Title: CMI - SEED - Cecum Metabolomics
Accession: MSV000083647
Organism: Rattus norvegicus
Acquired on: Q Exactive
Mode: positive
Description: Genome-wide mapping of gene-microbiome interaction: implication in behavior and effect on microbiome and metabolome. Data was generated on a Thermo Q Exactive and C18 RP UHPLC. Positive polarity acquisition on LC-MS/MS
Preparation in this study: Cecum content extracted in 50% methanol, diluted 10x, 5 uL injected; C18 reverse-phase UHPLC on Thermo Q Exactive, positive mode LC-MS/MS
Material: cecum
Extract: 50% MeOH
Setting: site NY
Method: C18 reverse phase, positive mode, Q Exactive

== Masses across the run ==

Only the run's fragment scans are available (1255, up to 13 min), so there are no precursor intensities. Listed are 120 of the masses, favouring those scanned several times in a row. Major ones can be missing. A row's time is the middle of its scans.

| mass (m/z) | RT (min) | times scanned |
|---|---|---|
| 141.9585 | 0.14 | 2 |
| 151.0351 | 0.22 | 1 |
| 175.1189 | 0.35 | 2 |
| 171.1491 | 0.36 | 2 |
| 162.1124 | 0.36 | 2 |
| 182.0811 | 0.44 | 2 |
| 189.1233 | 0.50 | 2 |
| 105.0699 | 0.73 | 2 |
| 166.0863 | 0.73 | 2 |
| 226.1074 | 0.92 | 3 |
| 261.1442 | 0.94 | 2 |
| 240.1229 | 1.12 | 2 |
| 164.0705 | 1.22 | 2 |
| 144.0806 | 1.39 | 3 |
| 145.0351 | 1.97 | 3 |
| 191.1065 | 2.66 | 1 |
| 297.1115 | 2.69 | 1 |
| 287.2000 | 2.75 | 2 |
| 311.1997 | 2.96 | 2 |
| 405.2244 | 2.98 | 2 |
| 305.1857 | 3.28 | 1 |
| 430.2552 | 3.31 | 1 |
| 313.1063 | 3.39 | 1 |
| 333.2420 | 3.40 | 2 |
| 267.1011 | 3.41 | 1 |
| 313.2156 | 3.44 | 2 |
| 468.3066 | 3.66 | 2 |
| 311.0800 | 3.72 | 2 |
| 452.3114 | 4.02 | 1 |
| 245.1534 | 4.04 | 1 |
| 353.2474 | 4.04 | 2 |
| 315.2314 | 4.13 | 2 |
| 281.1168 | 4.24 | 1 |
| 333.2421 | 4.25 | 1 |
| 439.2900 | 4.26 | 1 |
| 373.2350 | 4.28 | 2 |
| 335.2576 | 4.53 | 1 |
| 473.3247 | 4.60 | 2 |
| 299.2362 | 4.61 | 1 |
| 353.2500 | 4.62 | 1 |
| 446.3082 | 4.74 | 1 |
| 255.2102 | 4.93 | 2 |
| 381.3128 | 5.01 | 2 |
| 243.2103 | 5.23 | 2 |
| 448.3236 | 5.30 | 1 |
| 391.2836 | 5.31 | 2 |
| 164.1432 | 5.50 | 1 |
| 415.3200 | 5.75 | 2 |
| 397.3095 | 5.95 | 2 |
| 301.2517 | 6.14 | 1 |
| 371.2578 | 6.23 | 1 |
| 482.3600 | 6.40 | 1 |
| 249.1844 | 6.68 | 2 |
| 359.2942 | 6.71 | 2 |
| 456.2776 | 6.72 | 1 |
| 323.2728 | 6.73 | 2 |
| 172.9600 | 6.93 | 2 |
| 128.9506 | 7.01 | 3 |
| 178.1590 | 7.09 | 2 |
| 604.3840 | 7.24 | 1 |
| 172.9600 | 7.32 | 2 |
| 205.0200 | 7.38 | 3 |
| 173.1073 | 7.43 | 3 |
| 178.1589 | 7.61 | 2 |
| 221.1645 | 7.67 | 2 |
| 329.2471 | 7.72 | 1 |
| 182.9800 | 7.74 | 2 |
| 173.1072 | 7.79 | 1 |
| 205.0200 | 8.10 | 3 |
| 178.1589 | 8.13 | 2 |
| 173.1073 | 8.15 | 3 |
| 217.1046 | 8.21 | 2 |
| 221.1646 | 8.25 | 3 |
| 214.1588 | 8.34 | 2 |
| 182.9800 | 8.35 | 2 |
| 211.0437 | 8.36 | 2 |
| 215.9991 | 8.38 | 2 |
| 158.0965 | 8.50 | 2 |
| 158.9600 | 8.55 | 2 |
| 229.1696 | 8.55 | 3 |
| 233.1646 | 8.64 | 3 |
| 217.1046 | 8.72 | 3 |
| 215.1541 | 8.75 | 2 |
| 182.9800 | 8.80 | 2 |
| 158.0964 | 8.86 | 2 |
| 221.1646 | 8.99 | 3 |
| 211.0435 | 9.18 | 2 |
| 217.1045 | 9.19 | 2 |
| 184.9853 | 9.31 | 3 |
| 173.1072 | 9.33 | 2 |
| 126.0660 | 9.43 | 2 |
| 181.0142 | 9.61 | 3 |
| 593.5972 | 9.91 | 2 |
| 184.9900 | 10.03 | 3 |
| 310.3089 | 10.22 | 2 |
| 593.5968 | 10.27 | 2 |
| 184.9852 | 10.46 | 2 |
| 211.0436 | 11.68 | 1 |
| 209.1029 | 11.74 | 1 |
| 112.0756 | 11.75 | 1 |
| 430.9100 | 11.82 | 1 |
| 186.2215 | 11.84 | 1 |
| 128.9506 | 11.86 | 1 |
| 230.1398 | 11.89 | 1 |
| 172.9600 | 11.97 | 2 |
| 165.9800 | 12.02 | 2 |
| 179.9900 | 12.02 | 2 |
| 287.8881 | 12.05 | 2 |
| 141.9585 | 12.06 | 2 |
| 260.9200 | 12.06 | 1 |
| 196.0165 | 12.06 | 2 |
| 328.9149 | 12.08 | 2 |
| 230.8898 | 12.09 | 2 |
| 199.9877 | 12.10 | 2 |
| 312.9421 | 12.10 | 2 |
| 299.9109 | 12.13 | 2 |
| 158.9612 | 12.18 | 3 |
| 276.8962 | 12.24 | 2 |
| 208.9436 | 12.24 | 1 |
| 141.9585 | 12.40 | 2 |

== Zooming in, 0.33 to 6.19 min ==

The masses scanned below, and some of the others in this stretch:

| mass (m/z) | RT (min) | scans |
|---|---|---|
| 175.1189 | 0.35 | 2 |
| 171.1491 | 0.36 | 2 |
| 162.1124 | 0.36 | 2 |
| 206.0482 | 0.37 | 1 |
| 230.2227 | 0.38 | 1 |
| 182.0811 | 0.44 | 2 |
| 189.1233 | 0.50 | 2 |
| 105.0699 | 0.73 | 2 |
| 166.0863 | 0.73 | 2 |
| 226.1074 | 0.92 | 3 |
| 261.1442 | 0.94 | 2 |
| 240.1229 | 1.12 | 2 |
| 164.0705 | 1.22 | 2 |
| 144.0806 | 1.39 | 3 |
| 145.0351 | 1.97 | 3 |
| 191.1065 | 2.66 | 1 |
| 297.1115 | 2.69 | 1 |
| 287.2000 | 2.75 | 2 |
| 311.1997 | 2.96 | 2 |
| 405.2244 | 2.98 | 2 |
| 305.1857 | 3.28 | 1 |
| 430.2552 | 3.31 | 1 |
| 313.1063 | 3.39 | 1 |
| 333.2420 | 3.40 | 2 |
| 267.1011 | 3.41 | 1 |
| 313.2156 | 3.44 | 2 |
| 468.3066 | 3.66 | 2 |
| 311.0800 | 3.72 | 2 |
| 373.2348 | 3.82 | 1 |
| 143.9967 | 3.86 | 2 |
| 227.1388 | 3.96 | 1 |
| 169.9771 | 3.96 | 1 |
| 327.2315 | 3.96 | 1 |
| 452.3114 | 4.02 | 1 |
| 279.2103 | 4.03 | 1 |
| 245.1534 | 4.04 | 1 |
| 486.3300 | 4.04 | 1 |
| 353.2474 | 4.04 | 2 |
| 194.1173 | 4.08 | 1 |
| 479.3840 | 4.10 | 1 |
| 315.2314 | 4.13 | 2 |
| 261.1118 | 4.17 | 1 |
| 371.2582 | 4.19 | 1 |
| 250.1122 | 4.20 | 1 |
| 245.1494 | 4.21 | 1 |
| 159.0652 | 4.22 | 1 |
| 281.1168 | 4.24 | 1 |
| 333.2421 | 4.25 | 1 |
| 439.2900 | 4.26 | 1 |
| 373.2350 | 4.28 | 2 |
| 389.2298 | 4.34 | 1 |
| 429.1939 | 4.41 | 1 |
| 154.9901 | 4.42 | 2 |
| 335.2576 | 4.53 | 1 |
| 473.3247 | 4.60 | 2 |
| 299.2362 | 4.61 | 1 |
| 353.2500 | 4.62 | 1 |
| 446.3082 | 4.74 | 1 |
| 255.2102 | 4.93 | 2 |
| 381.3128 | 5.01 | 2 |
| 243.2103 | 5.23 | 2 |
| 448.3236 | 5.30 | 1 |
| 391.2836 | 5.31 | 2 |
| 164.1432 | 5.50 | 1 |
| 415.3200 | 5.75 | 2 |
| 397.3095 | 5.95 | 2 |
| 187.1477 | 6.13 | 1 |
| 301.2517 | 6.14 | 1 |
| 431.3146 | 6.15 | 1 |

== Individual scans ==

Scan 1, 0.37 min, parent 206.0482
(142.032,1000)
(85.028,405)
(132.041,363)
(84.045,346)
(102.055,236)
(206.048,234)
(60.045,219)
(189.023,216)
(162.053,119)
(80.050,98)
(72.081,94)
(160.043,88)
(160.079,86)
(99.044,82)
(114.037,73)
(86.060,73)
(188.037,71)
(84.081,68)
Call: Best ion formula, uncertain: C7H12NO4S+. (p = 0.80).
Peak assignments:
  60.045: C2H6NO+
  72.081: C4H10N+
  80.050: C5H6N+
  84.045: C4H6NO+
  84.081: C5H10N+
  85.028: C4H5O2+
  86.060: C4H8NO+
  99.044: C5H7O2+
  102.055: C4H8NO2+
  114.037: C5H8NS+ (loss of C2H4O4)
  142.032: C6H8NOS+ (loss of CH2O2 + H2O)
  160.043: C6H10NO2S+ (loss of CH2O2)
  188.037: C7H10NO3S+ (loss of H2O)
  206.048: C7H12NO4S+ (precursor)

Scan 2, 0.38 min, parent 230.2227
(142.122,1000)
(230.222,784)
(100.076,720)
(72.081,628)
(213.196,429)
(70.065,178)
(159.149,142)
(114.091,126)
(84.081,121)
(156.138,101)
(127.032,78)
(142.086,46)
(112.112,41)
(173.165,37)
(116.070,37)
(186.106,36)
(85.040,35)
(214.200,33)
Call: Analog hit: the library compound | CCCC(=O)NCCCCNCCCN | [M+H]+ | delta +14.0157 | +CH2. Likely C12H27N3O, observed as [M+H]+. The formula is firmer than the structure.
Peak assignments:
  70.065: C4H8N+
  72.081: C4H10N+
  84.081: C5H10N+
  100.076: C5H10NO+
  112.112: C7H14N+
  114.091: C6H12NO+
  142.122: C8H16NO+ (loss of C4H12N2)
  156.138: C9H18NO+ (loss of C3H10N2)
  159.149: C8H19N2O+ (loss of C4H9N)
  173.165: C9H21N2O+ (loss of C3H7N)
  213.196: C12H25N2O+ (loss of NH3)
  230.222: C12H28N3O+ (precursor)

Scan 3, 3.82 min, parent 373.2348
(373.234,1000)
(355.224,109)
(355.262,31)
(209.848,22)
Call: Ion formula C21H34NaO4+; adduct and structure open. (p = 0.94).
Chance of each structure for C21H34O4 [M+Na]+:
  5-trans U-46619, CCCCCC(O)C=CC1C2CC(CO2)C1CC=CCCCC(=O)O: 7%
  CCCCCC(C)(O)C=CC1CCC(=O)C1CC=CCCCC(=O)O: 3%
  CCCCCC(C)(O)C=CC1C(O)=CC(O)C1CC=CCCCC=O: 3%
  something else: 87%
Peak assignments:
  355.224: C21H32NaO3+ (loss of H2O)
  373.234: C21H34NaO4+ (precursor)

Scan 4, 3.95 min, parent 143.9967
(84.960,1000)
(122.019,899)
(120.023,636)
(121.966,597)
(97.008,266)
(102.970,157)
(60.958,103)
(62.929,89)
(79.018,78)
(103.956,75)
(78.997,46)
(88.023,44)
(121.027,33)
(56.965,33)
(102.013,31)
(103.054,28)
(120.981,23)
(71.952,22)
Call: Likely inorganic or metal-containing ion. A better scan would help confirm this. (p = 0.78)

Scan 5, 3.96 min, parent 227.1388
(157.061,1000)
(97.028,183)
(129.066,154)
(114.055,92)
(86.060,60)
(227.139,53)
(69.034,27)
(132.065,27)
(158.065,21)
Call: [M+H]+ of C11H18N2O3; best candidate, uncertain: pentobarbital, CCCC(C)C1(CC)C(=O)NC(=O)NC1=O. (p = 0.57). Likely class: Azolidines.
Chance of each structure for C11H18N2O3 [M+H]+:
  pentobarbital, CCCC(C)C1(CC)C(=O)NC(=O)NC1=O: 57%
  5-ethyl-5-pentan-3-yl-1,3-diazinane-2,4,6-trione, CCC(CC)C1(CC)C(=O)NC(=O)NC1=O: 6%
  Amobarbital, CCC1(CCC(C)C)C(=O)N=C(O)NC1=O: 6%
  5-ethyl-1-pentan-2-yl-1,3-diazinane-2,4,6-trione, CCCC(C)N1C(=O)NC(=O)C(CC)C1=O: 5%
  something else: 26%
Peak assignments:
  86.060: C4H8NO+
  97.028: C5H5O2+
  114.055: C5H8NO2+
  129.066: C5H9N2O2+ (loss of C6H10O)
  157.061: C6H9N2O3+ (loss of C5H10)
  227.139: C11H19N2O3+ (precursor)

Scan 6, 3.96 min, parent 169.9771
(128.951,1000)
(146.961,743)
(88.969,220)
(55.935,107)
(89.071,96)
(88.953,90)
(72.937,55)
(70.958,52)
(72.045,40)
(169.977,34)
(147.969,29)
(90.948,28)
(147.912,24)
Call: Likely inorganic or metal-containing ion. (p = 0.80)

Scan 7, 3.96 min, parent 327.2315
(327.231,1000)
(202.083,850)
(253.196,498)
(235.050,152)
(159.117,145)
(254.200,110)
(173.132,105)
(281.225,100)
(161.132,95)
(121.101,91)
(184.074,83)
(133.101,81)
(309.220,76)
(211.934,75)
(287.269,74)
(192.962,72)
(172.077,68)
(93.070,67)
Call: Ion formula C22H31O2+; adduct and structure open.

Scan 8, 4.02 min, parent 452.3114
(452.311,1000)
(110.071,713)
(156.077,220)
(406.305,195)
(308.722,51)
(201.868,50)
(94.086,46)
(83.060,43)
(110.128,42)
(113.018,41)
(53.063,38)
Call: C24H42N3O5+; most likely C24H41N3O5 as [M+H]+. No structure assigned. (p = 0.80).
Chance of each structure for C24H41N3O5 [M+H]+:
  O=C(O)CCCCCCCCCCCCCCCCC(=O)NC(Cc1cnc[nH]1)C(=O)O (in silico): 12%
  O=C(CCCCCCCC1OC1CCCCCCCCO)NC(Cc1cnc[nH]1)C(=O)O (in silico): 7%
  something else: 81%
Peak assignments:
  83.060: C4H7N2+
  110.071: C5H8N3+
  156.077: C6H10N3O2+
  406.305: C23H40N3O3+ (loss of CH2O2)
  452.311: C24H42N3O5+ (precursor)

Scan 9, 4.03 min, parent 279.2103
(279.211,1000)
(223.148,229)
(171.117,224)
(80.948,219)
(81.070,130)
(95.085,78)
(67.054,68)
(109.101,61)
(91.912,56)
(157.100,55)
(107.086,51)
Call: Best ion formula, uncertain: C21H27+. (p = 0.64).
Peak assignments:
  67.054: C5H7+
  81.070: C6H9+
  95.085: C7H11+
  107.086: C8H11+
  109.101: C8H13+
  157.100: C12H13+
  171.117: C13H15+
  223.148: C17H19+ (loss of C4H8)
  279.211: C21H27+ (precursor)

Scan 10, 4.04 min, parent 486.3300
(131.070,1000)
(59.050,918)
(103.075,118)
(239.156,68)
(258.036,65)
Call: Small ions: 131.070 C6H11O3+, 103.075 C5H11O2+, 59.050 C3H7O+.

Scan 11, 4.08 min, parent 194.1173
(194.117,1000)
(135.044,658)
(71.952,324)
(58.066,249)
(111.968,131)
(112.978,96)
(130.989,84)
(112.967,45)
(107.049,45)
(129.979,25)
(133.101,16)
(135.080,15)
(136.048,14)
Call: C11H16NO2+; most likely C11H16NO2 as [M]+. No structure assigned. (p = 0.81).
Chance of each structure for C11H16NO2 [M]+:
  (4-carboxyphenyl)methyl-trimethylazanium, C[N+](C)(C)Cc1ccc(C(=O)O)cc1: 48%
  (3-carboxyphenyl)methyl-trimethylazanium, C[N+](C)(C)Cc1cccc(C(=O)O)c1: 3%
  something else: 49%
Peak assignments:
  58.066: C3H8N+
  107.049: C7H7O+ (loss of C4H9NO)
  135.044: C8H7O2+ (loss of C3H9N)
  194.117: C11H16NO2+ (precursor)

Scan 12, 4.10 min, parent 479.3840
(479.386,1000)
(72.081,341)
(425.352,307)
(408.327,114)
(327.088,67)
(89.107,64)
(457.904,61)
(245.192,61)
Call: [M+H]+ of C28H50N2O4; probably Putrescine-CA, CC(CCC(=O)NCCCCN)C1CCC2C3C(O)CC4CC(O)CCC4(C)C3CC(O)C12C or a near isomer. (p = 0.86). Likely class: Steroids and steroid derivatives.
Chance of each structure for C28H50N2O4 [M+H]+:
  Putrescine-CA, CC(CCC(=O)NCCCCN)C1CCC2C3C(O)CC4CC(O)CCC4(C)C3CC(O)C12C: 14%
  CC(CCC(=O)NCCCCN)C1CCC2C3C(O)C(O)C4CC(O)CCC4(C)C3CCC12C (in silico): 5%
  CC(CCC(=O)NCCCCN)C1C(O)CC2C3C(O)CC4CC(O)CCC4(C)C3CCC21C (in silico): 3%
  something else: 78%
Peak assignments:
  72.081: C4H10N+
  89.107: C4H13N2+
  408.327: C28H42NO+
  425.352: C28H45N2O+ (loss of 3 H2O)
  479.386: C28H51N2O4+ (precursor)

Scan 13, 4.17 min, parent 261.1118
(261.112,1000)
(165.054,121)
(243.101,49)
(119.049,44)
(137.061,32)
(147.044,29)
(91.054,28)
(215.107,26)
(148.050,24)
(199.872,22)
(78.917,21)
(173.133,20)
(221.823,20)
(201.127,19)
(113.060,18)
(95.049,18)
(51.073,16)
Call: Ion formula C15H17O4+; adduct and structure open. (p = 1.00).
Peak assignments:
  91.054: C7H7+
  95.049: C6H7O+
  113.060: C6H9O2+
  119.049: C8H7O+
  137.061: C8H9O2+
  147.044: C9H7O2+
  165.054: C9H9O3+ (loss of C6H8O)
  173.133: C13H17+ (loss of C2O4)
  215.107: C14H15O2+ (loss of CH2O2)
  243.101: C15H15O3+ (loss of H2O)
  261.112: C15H17O4+ (precursor)

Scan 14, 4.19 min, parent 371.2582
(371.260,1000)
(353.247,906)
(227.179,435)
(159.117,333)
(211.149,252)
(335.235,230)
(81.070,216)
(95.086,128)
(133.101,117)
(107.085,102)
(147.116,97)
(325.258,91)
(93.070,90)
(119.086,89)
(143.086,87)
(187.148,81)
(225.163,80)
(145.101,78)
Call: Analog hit: 9-acetyl-17-hydroxy-10,14-dimethyl-20-oxahexacyclo[11.9.0.0<2,10>.0<4,9>.0<14, 19>.0<19,21>]docosane | CC(=O)C12CCCCC1CC1C3CC4OC45CC(O)CCC5(C)C3CCC12C | [M+H]+ | delta -16.0313 | -CH4. Likely C24H34O3, observed as [M+H]+. The scaffold is a hypothesis.
Peak assignments:
  81.070: C6H9+
  93.070: C7H9+
  95.086: C7H11+
  107.085: C8H11+
  119.086: C9H11+
  133.101: C10H13+
  143.086: C11H11+
  145.101: C11H13+
  147.116: C11H15+
  159.117: C12H15+
  187.148: C14H19+
  211.149: C16H19+
  225.163: C17H21+
  227.179: C17H23+
  335.235: C24H31O+ (loss of 2 H2O)
  353.247: C24H33O2+ (loss of H2O)
  371.260: C24H35O3+ (precursor)

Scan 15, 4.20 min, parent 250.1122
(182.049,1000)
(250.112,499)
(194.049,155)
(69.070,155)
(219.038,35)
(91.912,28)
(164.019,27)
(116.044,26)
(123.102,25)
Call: [M+H]+ of C11H15N5S; best candidate, uncertain: N-(3-methylbut-2-enyl)-2-methylsulfanyl-7H-purin-6-amine, CSc1nc(NCC=C(C)C)c2[nH]cnc2n1. (p = 0.61).
Chance of each structure for C11H15N5S [M+H]+:
  N-(3-methylbut-2-enyl)-2-methylsulfanyl-7H-purin-6-amine, CSc1nc(NCC=C(C)C)c2[nH]cnc2n1: 61%
  something else: 39%
Peak assignments:
  69.070: C5H9+
  182.049: C6H8N5S+ (loss of C5H8)
  194.049: C7H8N5S+ (loss of C4H8)
  250.112: C11H16N5S+ (precursor)

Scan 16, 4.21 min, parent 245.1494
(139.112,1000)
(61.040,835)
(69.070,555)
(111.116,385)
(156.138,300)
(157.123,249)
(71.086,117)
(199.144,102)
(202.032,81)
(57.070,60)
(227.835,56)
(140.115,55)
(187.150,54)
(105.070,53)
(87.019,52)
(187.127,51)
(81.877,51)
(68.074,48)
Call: [M+H]+ of C11H20N2O4; best candidate, uncertain: 2-(carbamoylcarbamoyl)-2-ethyl-3-methylhexanoic acid, CCCC(C)C(CC)(C(=O)O)C(=O)NC(N)=O. (p = 0.65). Likely class: Carboxylic acids and derivatives.
Chance of each structure for C11H20N2O4 [M+H]+:
  2-(carbamoylcarbamoyl)-2-ethyl-3-methylhexanoic acid, CCCC(C)C(CC)(C(=O)O)C(=O)NC(N)=O: 65%
  something else: 35%
Peak assignments:
  57.070: C4H9+
  69.070: C5H9+
  71.086: C5H11+
  87.019: C2H3N2O2+
  105.070: C8H9+
  111.116: C8H15+
  139.112: C9H15O+
  156.138: C9H18NO+ (loss of C2H3NO3)
  157.123: C9H17O2+ (loss of C2H4N2O2)
  199.144: C10H19N2O2+ (loss of CH2O2)

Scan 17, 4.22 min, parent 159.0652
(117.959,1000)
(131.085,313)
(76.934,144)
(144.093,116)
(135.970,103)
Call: Best ion formula, uncertain: C7H11O4+. A better scan would help confirm this.

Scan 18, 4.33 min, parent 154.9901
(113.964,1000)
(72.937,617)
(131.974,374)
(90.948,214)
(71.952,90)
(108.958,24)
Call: Likely inorganic or metal-containing ion. (p = 0.80)

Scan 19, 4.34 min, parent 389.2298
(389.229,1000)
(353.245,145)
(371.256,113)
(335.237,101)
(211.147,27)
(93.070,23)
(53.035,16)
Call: Best ion formula, uncertain: C21H34NaO5+. A better scan would help confirm this.

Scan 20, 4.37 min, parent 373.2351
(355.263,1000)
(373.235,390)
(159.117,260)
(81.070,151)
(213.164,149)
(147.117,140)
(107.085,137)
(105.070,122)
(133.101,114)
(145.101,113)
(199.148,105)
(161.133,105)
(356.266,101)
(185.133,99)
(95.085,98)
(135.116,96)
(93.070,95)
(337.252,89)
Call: Best ion formula, uncertain: C21H34NaO4+. A better scan would help confirm this. (p = 0.74).
Peak assignments:
  81.070: C6H9+
  93.070: C7H9+
  95.085: C7H11+
  105.070: C8H9+
  107.085: C8H11+
  133.101: C10H13+
  135.116: C10H15+
  145.101: C11H13+
  147.117: C11H15+
  159.117: C12H15+
  161.133: C12H17+
  185.133: C14H17+
  199.148: C15H19+
  213.164: C16H21+
  373.235: C21H34NaO4+ (precursor)

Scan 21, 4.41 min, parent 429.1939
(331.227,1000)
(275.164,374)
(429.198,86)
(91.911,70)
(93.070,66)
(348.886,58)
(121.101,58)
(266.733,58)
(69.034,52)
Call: Tentative formulas, best first: C21H33O7S+, score 0.70. The first would be C21H32O7S as [M+H]+. Assuming C21H33O7S+: assigned product ions: 331.227 C21H31O3+, 275.164 C17H23O3+, 121.101 C9H13+, 93.070 C7H9+, 69.034 C4H5O+.

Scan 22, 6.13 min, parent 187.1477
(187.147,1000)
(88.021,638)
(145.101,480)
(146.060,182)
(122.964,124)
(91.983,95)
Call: Best ion formula, uncertain: C14H19+.

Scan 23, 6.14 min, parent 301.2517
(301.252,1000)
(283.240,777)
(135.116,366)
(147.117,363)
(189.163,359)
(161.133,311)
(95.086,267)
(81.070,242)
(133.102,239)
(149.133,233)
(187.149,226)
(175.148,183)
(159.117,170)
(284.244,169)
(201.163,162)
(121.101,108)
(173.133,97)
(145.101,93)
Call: Ion formula C21H33O+; adduct and structure open. (p = 1.00). Likely class: Steroids and steroid derivatives.
Peak assignments:
  81.070: C6H9+
  95.086: C7H11+
  121.101: C9H13+
  133.102: C10H13+
  135.116: C10H15+
  145.101: C11H13+
  147.117: C11H15+
  149.133: C11H17+
  159.117: C12H15+
  161.133: C12H17+
  173.133: C13H17+
  175.148: C13H19+
  187.149: C14H19+
  189.163: C14H21+
  201.163: C15H21+
  301.252: C21H33O+ (precursor)

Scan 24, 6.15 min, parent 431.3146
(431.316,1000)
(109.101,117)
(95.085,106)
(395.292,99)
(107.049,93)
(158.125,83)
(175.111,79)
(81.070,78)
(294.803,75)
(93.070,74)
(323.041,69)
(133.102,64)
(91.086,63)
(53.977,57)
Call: Best ion formula, uncertain: C27H43O4+. (p = 0.83).
Peak assignments:
  81.070: C6H9+
  93.070: C7H9+
  95.085: C7H11+
  107.049: C7H7O+
  109.101: C8H13+
  133.102: C10H13+
  175.111: C12H15O+
  431.316: C27H43O4+ (precursor)

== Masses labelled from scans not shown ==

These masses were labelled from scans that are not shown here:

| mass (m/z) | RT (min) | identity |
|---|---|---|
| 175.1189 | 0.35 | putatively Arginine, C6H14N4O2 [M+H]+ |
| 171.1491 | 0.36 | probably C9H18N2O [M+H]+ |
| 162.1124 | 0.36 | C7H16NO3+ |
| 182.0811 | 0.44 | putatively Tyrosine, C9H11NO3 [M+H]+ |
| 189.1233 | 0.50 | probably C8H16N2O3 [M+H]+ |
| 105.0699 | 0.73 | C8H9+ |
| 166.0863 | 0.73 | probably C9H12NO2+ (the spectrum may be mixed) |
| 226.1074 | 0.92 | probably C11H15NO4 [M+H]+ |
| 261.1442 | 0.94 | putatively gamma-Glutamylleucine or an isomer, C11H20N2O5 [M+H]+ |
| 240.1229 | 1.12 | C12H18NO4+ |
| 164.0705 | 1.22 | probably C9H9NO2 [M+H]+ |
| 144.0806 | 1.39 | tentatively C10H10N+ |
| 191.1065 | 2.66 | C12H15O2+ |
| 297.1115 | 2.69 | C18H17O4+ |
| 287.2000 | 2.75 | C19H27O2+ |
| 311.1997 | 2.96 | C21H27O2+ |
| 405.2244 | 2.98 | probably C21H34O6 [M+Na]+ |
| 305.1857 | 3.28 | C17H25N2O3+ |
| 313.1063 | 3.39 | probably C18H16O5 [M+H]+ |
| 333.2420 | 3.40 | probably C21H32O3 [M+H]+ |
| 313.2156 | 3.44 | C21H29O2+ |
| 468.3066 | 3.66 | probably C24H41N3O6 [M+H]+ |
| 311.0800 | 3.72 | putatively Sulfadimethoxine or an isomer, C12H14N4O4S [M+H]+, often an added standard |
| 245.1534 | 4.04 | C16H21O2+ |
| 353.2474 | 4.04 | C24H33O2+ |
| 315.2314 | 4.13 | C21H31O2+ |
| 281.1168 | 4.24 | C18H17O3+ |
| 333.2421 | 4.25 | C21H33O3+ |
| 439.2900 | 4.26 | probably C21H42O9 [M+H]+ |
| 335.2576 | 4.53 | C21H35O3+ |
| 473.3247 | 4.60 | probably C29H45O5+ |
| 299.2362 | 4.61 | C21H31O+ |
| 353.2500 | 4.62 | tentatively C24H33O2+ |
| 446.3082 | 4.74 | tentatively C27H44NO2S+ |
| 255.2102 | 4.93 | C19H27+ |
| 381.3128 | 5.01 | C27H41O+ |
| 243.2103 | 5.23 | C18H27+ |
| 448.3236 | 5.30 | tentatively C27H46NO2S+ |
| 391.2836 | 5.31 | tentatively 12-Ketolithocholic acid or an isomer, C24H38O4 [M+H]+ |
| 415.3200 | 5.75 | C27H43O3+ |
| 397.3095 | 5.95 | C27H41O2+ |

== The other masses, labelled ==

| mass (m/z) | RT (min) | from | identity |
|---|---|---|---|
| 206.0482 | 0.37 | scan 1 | tentatively C7H12NO4S+ |
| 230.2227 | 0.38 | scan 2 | probably C12H27N3O [M+H]+ |
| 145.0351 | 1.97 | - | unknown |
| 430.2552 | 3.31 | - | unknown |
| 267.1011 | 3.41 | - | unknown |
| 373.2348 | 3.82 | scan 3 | C21H34NaO4+ |
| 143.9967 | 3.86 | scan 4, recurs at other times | probably an inorganic or metal-containing ion (perhaps background, or a peak's tail) |
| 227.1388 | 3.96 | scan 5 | tentatively pentobarbital, C11H18N2O3 [M+H]+ |
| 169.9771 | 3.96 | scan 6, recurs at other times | probably an inorganic or metal-containing ion (perhaps background, or a peak's tail) |
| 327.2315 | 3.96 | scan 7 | probably C22H31O2+ |
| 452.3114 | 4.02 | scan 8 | probably C24H41N3O5 [M+H]+ |
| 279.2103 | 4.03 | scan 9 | tentatively C21H27+ |
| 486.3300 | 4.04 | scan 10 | unknown |
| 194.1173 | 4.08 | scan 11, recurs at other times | probably C11H16NO2 [M]+ (perhaps background, or a peak's tail) |
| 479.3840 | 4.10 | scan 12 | likely Putrescine-CA or an isomer, C28H50N2O4 [M+H]+ |
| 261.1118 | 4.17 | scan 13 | C15H17O4+ |
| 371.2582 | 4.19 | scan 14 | probably C24H34O3 [M+H]+ |
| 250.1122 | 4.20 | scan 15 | tentatively N-(3-methylbut-2-enyl)-2-methylsulfanyl-7H-purin-6-amine, C11H15N5S [M+H]+ |
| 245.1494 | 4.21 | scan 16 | tentatively 2-(carbamoylcarbamoyl)-2-ethyl-3-methylhexanoic acid, C11H20N2O4 [M+H]+ |
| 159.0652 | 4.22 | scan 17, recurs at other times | tentatively C7H11O4+ (perhaps background, or a peak's tail) |
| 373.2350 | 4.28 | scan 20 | tentatively C21H34NaO4+ |
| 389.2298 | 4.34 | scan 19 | tentatively C21H34NaO5+ |
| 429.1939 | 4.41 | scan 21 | unknown |
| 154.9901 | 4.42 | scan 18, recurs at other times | probably an inorganic or metal-containing ion (perhaps background, or a peak's tail) |
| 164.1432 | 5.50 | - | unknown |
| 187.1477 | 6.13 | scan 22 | tentatively C14H19+ |
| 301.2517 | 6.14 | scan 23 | C21H33O+ |
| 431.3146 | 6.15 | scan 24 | tentatively C27H43O4+ |